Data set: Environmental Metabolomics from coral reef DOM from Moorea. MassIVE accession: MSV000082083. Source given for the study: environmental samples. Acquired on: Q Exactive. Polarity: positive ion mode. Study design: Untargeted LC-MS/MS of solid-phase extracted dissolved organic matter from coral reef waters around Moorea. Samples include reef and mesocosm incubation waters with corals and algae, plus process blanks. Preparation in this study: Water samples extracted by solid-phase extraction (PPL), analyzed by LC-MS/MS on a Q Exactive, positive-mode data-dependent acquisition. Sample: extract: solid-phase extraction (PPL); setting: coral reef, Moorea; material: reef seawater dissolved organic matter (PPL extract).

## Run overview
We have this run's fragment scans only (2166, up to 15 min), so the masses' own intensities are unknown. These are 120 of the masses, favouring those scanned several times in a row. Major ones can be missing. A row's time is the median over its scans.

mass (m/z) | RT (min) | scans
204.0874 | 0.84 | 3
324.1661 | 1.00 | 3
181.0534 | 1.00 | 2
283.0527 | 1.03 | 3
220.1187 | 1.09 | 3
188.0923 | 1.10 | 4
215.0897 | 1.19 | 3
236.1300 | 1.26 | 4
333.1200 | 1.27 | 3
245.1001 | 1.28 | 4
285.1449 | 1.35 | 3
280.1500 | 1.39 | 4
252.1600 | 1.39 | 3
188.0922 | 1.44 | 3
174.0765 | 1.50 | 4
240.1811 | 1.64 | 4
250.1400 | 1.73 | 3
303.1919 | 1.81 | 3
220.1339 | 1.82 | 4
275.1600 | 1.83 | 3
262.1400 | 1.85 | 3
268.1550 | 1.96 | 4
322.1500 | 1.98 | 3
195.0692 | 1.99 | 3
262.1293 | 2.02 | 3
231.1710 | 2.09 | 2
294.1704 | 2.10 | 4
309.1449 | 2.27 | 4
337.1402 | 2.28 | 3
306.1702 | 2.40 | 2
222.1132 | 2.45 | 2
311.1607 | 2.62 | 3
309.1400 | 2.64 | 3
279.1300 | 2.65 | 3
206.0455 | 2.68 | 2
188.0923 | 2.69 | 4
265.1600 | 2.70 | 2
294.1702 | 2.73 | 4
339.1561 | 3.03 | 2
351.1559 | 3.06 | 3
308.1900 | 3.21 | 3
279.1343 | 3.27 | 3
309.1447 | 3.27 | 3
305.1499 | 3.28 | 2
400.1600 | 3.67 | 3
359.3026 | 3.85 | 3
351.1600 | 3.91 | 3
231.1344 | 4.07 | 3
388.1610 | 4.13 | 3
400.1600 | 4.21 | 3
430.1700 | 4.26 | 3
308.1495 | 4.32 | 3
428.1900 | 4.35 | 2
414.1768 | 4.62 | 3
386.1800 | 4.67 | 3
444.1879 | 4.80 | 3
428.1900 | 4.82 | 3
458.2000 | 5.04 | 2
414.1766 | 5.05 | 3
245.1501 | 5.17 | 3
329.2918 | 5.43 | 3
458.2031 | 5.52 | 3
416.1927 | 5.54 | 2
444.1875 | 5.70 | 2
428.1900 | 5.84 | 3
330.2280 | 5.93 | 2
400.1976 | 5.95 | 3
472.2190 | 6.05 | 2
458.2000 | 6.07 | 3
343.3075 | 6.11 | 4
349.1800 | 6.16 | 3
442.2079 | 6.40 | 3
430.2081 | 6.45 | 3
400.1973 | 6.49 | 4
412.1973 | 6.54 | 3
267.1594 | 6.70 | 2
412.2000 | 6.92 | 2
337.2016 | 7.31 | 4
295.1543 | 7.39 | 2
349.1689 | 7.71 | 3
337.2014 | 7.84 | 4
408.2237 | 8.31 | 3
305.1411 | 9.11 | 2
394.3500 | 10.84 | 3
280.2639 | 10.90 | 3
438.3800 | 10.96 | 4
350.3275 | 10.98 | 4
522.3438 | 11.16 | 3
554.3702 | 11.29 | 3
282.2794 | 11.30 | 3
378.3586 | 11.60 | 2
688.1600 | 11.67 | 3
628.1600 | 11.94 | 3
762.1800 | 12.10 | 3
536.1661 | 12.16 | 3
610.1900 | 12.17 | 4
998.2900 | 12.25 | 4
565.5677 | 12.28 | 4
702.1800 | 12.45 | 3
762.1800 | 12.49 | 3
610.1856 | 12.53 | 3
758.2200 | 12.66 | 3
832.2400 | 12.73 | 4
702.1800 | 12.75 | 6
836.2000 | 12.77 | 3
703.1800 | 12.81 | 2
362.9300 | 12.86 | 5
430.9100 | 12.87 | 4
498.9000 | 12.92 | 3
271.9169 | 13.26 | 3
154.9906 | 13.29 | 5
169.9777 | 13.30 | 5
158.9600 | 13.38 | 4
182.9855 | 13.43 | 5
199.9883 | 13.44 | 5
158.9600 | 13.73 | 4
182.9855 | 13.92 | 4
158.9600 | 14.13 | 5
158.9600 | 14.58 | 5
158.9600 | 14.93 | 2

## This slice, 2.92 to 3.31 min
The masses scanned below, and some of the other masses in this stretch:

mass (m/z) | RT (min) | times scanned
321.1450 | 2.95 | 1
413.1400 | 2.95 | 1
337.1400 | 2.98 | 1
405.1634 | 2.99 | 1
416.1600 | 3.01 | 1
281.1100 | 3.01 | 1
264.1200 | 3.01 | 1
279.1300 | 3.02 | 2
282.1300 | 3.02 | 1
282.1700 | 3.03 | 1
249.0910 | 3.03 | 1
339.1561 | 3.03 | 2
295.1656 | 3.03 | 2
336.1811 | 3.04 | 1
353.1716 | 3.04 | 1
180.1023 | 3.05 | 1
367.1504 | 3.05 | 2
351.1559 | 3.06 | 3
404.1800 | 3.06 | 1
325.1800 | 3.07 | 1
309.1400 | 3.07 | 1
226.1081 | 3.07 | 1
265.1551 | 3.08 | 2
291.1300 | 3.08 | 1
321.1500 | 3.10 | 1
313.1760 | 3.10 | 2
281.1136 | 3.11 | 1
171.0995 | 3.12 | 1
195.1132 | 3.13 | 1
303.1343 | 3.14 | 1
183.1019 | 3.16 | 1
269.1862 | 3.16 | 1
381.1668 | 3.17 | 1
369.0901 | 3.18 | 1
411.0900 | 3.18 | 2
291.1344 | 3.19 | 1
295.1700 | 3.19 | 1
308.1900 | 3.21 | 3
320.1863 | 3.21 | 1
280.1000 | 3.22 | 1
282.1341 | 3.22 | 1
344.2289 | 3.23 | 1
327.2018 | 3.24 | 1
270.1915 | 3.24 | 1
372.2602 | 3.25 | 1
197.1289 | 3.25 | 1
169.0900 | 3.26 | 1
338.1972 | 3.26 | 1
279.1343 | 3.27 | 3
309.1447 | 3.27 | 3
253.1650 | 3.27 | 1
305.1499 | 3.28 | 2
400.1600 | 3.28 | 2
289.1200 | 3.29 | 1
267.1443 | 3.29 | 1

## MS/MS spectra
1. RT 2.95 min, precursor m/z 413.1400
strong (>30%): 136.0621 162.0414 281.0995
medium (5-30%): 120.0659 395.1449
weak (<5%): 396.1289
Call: Likely N6-Threonylcarbamoyladenosine, CC(O)C(NC(=O)Nc1ncnc2c1ncn2C1OC(CO)C(O)C1O)C(=O)O (C15H20N6O8, [M+H]+). Likely class: Purine nucleosides.
Peaks: 120.0659: C4H10NO3+; 136.0621: C5H6N5+ protonated adenine; 162.0414: C6H4N5O+; 281.0995: C10H13N6O4+
Possible structures for C15H20N6O8 [M+H]+ (probability): 0.74 N6-Threonylcarbamoyladenosine, CC(O)C(NC(=O)Nc1ncnc2c1ncn2C1OC(CO)C(O)C1O)C(=O)O; 0.26 other

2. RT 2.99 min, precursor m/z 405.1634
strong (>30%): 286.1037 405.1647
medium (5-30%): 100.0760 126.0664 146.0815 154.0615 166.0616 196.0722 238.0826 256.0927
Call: Fragments with one fitting formula: 154.0615 C6H8N3O2+, 146.0815 C6H12NO3+, 126.0664 C5H8N3O+, 100.0760 C5H10NO+. Ranked ion formulas (unconfirmed): C15H25N4O9+, score 0.15.

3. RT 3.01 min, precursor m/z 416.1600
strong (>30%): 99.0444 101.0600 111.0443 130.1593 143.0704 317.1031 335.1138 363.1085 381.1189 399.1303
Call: Fragments with one fitting formula: 143.0704 C7H11O3+, 130.1593 C8H20N+, 111.0443 C6H7O2+, 101.0600 C5H9O2+, 99.0444 C5H7O2+.

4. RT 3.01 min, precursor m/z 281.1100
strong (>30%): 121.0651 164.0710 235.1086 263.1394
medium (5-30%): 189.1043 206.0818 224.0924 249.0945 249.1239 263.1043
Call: Fragments with one fitting formula: 121.0651 C8H9O+.

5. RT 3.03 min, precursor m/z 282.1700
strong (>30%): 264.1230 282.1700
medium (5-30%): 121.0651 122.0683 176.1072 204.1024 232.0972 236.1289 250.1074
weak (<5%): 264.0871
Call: Likely formula C15H23NO4 ([M+H]+, ion C15H24NO4+).

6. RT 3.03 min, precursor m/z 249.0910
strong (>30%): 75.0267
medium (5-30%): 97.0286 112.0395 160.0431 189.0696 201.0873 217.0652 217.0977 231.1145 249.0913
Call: Likely formula C9H16N2O4S ([M+H]+, ion C9H17N2O4S+).
Peaks: 75.0267: C3H7S+; 97.0286: C5H5O2+; 112.0395: C5H6NO2+; 160.0431: C6H10NO2S+ loss of C3H7NO2; 189.0696: C7H13N2O2S+ loss of C2H4O2; 201.0873: C8H13N2O4+ loss of CH4S; 217.0652: C8H13N2O3S+ loss of CH4O; 249.0913: C9H17N2O4S+ (precursor)
Possible structures for C9H16N2O4S [M+H]+ (probability): 0.11 CSC(C)C(=O)NCC(=O)NC(C)C(=O)O (in silico); 0.89 other

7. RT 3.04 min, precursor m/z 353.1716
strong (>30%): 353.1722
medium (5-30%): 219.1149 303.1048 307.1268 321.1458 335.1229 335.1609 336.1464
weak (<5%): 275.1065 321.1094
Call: Neutral losses: H2O to 335.1609, CH4O to 321.1458.

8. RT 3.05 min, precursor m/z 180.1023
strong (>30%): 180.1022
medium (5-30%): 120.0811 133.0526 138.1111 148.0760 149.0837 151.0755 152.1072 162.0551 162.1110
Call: Ion formula C10H14NO2+; adduct and structure open.
Peaks: 120.0811: C8H10N+ loss of C2H4O2; 133.0526: C8H7NO+•; 148.0760: C9H10NO+ loss of CH4O; 149.0837: C9H11NO+•; 151.0755: C9H11O2+ loss of CH3N; 152.1072: C9H14NO+ loss of CO; 180.1022: C10H14NO2+ (precursor)

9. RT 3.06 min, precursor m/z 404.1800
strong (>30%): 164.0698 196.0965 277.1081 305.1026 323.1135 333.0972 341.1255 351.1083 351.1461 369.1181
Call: Likely metal adduct ion.

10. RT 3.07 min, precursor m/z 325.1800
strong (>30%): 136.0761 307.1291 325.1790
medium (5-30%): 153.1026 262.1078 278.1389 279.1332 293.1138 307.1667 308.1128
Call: Fragments with one fitting formula: 153.1026 C8H13N2O+, 136.0761 C8H10NO+. Possible markers: 136.0761 (tyrosine immonium).

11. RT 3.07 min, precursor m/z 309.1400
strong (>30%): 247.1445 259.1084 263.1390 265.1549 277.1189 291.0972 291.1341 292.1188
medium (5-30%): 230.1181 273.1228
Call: Likely metal adduct ion.

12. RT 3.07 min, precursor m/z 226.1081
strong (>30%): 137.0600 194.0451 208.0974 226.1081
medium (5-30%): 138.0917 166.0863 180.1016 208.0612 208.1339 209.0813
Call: Likely formula C11H15NO4 ([M+H]+, ion C11H16NO4+).
Peaks: 137.0600: C8H9O2+ loss of C3H7NO2; 138.0917: C8H12NO+ loss of C3H4O3; 166.0863: C9H12NO2+ loss of C2H4O2; 180.1016: C10H14NO2+ loss of CH2O2; 208.0974: C11H14NO3+ loss of H2O; 209.0813: C11H13O4+ loss of NH3; 226.1081: C11H16NO4+ (precursor)

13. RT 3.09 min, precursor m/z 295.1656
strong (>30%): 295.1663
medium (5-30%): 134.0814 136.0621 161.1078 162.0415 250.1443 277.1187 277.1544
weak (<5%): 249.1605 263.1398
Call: Best ion formula, uncertain: C15H23N2O4+. A better scan would help confirm this.
Peaks: 134.0814: C5H12NO3+; 161.1078: C10H13N2+; 249.1605: C14H21N2O2+ loss of CH2O2; 250.1443: C14H20NO3+ loss of CH3NO; 263.1398: C14H19N2O3+ loss of CH4O; 277.1544: C15H21N2O3+ loss of H2O; 295.1663: C15H23N2O4+ (precursor)

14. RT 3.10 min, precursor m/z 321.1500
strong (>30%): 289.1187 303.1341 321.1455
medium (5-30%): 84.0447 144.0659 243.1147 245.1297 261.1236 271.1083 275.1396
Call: Fragments with one fitting formula: 144.0659 C6H10NO3+, 84.0447 C4H6NO+.

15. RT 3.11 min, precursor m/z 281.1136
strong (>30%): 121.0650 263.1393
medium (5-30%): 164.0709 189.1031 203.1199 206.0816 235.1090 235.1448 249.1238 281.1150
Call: Best ion formula, uncertain: C13H17N2O5+.
Peaks: 121.0650: C8H9O+; 164.0709: C9H10NO2+; 189.1031: C11H13N2O+ loss of C2H4O4; 206.0816: C11H12NO3+ loss of C2H5NO2; 235.1090: C12H15N2O3+ loss of CH2O2; 281.1150: C13H17N2O5+ (precursor)

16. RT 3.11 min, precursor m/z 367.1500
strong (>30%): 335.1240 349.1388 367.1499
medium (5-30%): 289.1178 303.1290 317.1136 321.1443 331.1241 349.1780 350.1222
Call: Likely formula C17H22N2O7 ([M+H]+, ion C17H23N2O7+). A better scan would help confirm this.
Peaks: 317.1136: C16H17N2O5+; 321.1443: C16H21N2O5+ loss of CH2O2; 335.1240: C16H19N2O6+ loss of CH4O; 367.1499: C17H23N2O7+ (precursor)

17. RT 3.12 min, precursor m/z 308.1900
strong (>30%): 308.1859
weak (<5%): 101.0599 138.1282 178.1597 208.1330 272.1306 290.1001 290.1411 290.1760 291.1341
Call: Fragments with one fitting formula: 138.1282 C9H16N+, 101.0599 C5H9O2+.

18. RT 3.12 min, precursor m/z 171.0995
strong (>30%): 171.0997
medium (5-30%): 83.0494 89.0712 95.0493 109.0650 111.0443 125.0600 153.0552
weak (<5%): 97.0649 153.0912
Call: Ion formula C7H16NaO3+; adduct and structure open. This ion alone may not settle the call.

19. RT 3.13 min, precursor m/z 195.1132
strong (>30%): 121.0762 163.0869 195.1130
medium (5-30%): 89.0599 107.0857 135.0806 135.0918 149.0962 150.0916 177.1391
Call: Ion formula C10H15N2O2+; adduct and structure open.
Peaks: 107.0857: C8H11+ loss of C2H4N2O2; 121.0762: C7H9N2+ loss of C3H6O2; 135.0806: C9H11O+ loss of CH4N2O; 135.0918: C8H11N2+ loss of C2H4O2; 150.0916: C9H12NO+ loss of CH3NO; 163.0869: C9H11N2O+ loss of CH4O; 195.1130: C10H15N2O2+ (precursor)

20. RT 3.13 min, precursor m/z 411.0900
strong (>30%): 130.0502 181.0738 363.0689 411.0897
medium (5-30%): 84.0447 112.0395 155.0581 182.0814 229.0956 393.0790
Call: Neutral losses: H2O to 393.0790. Fragments with one fitting formula: 130.0502 C5H8NO3+, 112.0395 C5H6NO2+, 84.0447 C4H6NO+. Ranked ion formulas (unconfirmed): C14H23N2O8S2+, score 0.21.

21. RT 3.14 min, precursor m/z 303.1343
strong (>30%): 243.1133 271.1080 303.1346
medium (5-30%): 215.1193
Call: Ion formula C16H19N2O4+; adduct and structure open.
Peaks: 243.1133: C14H15N2O2+ loss of C2H4O2; 271.1080: C15H15N2O3+ loss of CH4O; 303.1346: C16H19N2O4+ (precursor)

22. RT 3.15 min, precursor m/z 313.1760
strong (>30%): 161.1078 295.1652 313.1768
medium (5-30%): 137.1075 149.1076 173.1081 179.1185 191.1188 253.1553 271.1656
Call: Likely formula C15H24N2O5 ([M+H]+, ion C15H25N2O5+).
Peaks: 137.1075: C8H13N2+; 149.1076: C9H13N2+; 161.1078: C10H13N2+; 179.1185: C10H15N2O+; 191.1188: C11H15N2O+; 253.1553: C13H21N2O3+ loss of C2H4O2; 271.1656: C13H23N2O4+ loss of C2H2O; 295.1652: C15H23N2O4+ loss of H2O; 313.1768: C15H25N2O5+ (precursor)

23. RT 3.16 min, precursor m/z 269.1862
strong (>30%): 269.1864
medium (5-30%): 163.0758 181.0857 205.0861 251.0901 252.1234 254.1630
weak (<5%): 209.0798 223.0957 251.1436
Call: Unknown.

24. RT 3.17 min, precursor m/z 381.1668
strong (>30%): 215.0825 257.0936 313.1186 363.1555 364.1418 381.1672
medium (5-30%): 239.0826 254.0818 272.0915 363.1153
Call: Likely formula C18H24N2O7 ([M+H]+, ion C18H25N2O7+).
Peaks: 215.0825: C12H11N2O2+; 254.0818: C15H12NO3+; 272.0915: C15H14NO4+; 313.1186: C17H17N2O4+; 363.1555: C18H23N2O6+ loss of H2O; 381.1672: C18H25N2O7+ (precursor)

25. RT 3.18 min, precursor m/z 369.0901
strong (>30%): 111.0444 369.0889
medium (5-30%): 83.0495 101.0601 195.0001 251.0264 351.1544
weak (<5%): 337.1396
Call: Fragments with one fitting formula: 111.0444 C6H7O2+, 101.0601 C5H9O2+, 83.0495 C5H7O+. Ranked ion formulas (unconfirmed): C20H18O5P+, score 0.29.

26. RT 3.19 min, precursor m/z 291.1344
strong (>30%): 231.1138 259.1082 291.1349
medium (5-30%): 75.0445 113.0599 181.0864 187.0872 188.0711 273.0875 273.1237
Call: Likely formula C15H18N2O4 ([M+H]+, ion C15H19N2O4+).
Peaks: 75.0445: C3H7O2+; 113.0599: C6H9O2+; 181.0864: C10H13O3+; 187.0872: C11H11N2O+; 188.0711: C11H10NO2+; 231.1138: C13H15N2O2+ loss of C2H4O2; 259.1082: C14H15N2O3+ loss of CH4O; 273.1237: C15H17N2O3+ loss of H2O; 291.1349: C15H19N2O4+ (precursor)

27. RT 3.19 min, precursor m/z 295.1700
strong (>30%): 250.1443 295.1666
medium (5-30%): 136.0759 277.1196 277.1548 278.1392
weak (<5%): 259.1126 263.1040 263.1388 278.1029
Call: Likely calcium adduct ion: CaC14H27N2O2+.

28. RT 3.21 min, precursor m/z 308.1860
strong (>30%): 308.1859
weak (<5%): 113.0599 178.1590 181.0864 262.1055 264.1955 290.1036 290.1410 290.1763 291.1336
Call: Likely metal adduct ion.

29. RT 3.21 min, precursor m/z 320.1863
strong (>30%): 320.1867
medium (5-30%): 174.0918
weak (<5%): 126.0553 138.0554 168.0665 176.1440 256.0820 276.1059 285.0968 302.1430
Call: Likely formula C18H25NO4 ([M+H]+, ion C18H26NO4+).
Peaks: 126.0553: C6H8NO2+; 138.0554: C7H8NO2+; 168.0665: C8H10NO3+; 174.0918: C11H12NO+; 176.1440: C12H18N+; 320.1867: C18H26NO4+ (precursor)

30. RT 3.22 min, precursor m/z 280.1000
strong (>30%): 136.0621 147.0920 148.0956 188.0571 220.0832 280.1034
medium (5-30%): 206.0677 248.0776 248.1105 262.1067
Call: Fragments with one fitting formula: 136.0621 C5H6N5+. Possible markers: 136.0621 (protonated adenine).

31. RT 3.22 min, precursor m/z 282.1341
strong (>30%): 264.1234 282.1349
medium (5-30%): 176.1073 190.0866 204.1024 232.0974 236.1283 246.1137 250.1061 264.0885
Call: Likely formula C14H19NO5 ([M+H]+, ion C14H20NO5+).
Peaks: 176.1073: C11H14NO+; 190.0866: C11H12NO2+ loss of C3H8O3; 204.1024: C12H14NO2+ loss of C2H6O3; 232.0974: C13H14NO3+; 236.1283: C13H18NO3+ loss of CH2O2; 246.1137: C14H16NO3+ loss of 2 H2O; 264.1234: C14H18NO4+ loss of H2O; 282.1349: C14H20NO5+ (precursor)

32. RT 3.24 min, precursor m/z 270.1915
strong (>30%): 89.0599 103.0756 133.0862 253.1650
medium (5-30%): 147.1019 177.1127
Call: Best structure, with high confidence: 2,5,8,11,14-Pentaoxahexadecan-16-ol, COCCOCCOCCOCCOCCO (C11H24O6, [M+NH4]+). Likely class: Organooxygen compounds.
Peaks: 89.0599: C4H9O2+; 103.0756: C5H11O2+; 133.0862: C6H13O3+; 147.1019: C7H15O3+; 177.1127: C8H17O4+; 253.1650: C11H25O6+ loss of NH3
Possible structures for C11H24O6 [M+NH4]+ (probability): 0.95 2,5,8,11,14-Pentaoxahexadecan-16-ol, COCCOCCOCCOCCOCCO; 0.05 other

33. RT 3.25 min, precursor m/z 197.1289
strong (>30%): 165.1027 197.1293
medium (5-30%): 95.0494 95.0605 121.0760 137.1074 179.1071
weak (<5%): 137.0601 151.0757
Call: Ion formula C10H17N2O2+; adduct and structure open.
Peaks: 95.0494: C6H7O+; 95.0605: C5H7N2+; 121.0760: C7H9N2+ loss of C3H8O2; 137.0601: C8H9O2+ loss of C2H8N2; 137.1074: C8H13N2+ loss of C2H4O2; 151.0757: C9H11O2+ loss of CH6N2; 165.1027: C9H13N2O+ loss of CH4O; 197.1293: C10H17N2O2+ (precursor)

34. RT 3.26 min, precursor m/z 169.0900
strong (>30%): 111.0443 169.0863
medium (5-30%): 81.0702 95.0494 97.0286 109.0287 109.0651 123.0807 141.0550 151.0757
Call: Not annotated.

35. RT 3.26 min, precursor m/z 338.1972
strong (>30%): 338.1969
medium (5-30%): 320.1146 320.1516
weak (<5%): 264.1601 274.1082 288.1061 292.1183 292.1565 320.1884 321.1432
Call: Best ion formula, uncertain: C18H28NO5+. This ion alone may not settle the call.

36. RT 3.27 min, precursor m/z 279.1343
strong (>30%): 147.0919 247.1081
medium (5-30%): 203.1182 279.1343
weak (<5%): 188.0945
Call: Tentatively alpha-ribazole, Cc1cc2ncn(C3OC(CO)C(O)C3O)c2cc1C (C14H18N2O4, [M+H]+). Likely class: Nucleoside and nucleotide analogues.
Peaks: 147.0919: C9H11N2+; 203.1182: C12H15N2O+ loss of C2H4O3; 247.1081: C13H15N2O3+ loss of CH4O; 279.1343: C14H19N2O4+ (precursor)
Possible structures for C14H18N2O4 [M+H]+ (probability): 0.70 alpha-ribazole, Cc1cc2ncn(C3OC(CO)C(O)C3O)c2cc1C; 0.30 other

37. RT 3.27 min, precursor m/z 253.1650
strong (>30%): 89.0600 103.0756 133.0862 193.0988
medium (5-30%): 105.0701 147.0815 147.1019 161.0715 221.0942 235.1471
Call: Appears at about the same time as scan 32, and together they fit one molecule, C11H24O6, as [M+NH4]+ there and [M+H]+ here. From this scan alone: Fragments with one fitting formula: 147.1019 C7H15O3+, 133.0862 C6H13O3+, 103.0756 C5H11O2+, 89.0600 C4H9O2+. Possible markers: 133.0862 (polyethylene glycol unit), 89.0600 (polyethylene glycol unit). Ranked ion formulas (unconfirmed): C11H25O6+, score 0.47.

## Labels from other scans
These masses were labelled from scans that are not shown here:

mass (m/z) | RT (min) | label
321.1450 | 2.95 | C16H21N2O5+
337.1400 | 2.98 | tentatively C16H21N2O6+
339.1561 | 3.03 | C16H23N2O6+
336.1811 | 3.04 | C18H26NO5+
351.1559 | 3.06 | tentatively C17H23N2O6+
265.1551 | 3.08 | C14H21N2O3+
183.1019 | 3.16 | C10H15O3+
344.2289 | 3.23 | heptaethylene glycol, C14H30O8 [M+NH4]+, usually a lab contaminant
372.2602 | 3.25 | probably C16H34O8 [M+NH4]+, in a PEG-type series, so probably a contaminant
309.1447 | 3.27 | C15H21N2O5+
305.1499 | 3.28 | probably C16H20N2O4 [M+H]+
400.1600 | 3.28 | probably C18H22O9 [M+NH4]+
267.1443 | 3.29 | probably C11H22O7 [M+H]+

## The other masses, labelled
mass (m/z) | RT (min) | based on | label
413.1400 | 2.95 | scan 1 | likely N6-Threonylcarbamoyladenosine, C15H20N6O8 [M+H]+
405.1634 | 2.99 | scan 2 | unassigned
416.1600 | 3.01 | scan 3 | unassigned
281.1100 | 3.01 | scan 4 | unassigned
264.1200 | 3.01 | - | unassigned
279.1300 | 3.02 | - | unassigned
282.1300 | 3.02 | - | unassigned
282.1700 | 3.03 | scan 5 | probably C15H23NO4 [M+H]+
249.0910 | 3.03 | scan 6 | probably C9H16N2O4S [M+H]+
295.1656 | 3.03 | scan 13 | tentatively C15H23N2O4+
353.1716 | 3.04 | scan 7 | unassigned
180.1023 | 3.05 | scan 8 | C10H14NO2+
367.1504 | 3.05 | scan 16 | probably C17H22N2O7 [M+H]+
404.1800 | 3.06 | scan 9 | probably a metal adduct ion
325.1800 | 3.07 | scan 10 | unassigned
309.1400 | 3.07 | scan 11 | probably a metal adduct ion
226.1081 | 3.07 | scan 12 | probably C11H15NO4 [M+H]+
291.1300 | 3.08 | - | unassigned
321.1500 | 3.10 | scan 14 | unassigned
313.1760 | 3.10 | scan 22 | probably C15H24N2O5 [M+H]+
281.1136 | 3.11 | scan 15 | tentatively C13H17N2O5+
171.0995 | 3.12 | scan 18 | probably C7H16NaO3+
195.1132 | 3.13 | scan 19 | C10H15N2O2+
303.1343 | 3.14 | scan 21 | C16H19N2O4+
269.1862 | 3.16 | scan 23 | unassigned
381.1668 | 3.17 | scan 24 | probably C18H24N2O7 [M+H]+
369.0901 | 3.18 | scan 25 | unassigned
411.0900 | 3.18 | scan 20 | unassigned
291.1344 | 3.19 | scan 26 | probably C15H18N2O4 [M+H]+
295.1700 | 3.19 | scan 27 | probably a calcium adduct ion
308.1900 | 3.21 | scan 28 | probably a metal adduct ion
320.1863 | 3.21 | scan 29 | probably C18H25NO4 [M+H]+
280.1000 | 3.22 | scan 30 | unassigned
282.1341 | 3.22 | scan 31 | probably C14H19NO5 [M+H]+
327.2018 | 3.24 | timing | probably [M+H]+ of the molecule that gives 344.2289 (heptaethylene glycol), usually a lab contaminant
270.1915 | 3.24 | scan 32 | 2,5,8,11,14-Pentaoxahexadecan-16-ol, C11H24O6 [M+NH4]+, usually a lab contaminant
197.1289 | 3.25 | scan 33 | C10H17N2O2+
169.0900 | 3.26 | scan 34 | unassigned
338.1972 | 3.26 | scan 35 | tentatively C18H28NO5+
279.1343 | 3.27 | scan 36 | tentatively alpha-ribazole, C14H18N2O4 [M+H]+
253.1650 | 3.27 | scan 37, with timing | probably [M+H]+ of the molecule that gives 270.1915 (2,5,8,11,14-Pentaoxahexadecan-16-ol), usually a lab contaminant
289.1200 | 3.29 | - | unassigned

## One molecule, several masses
- At 3.23 min, 2 masses probably come from one molecule, heptaethylene glycol (C14H30O8), usually a lab contaminant: 344.2289 [M+NH4]+ and 327.2018 [M+H]+.
- At 3.24 min, 2 masses probably come from one molecule, 2,5,8,11,14-Pentaoxahexadecan-16-ol (C11H24O6), usually a lab contaminant: 270.1915 [M+NH4]+ and 253.1650 [M+H]+.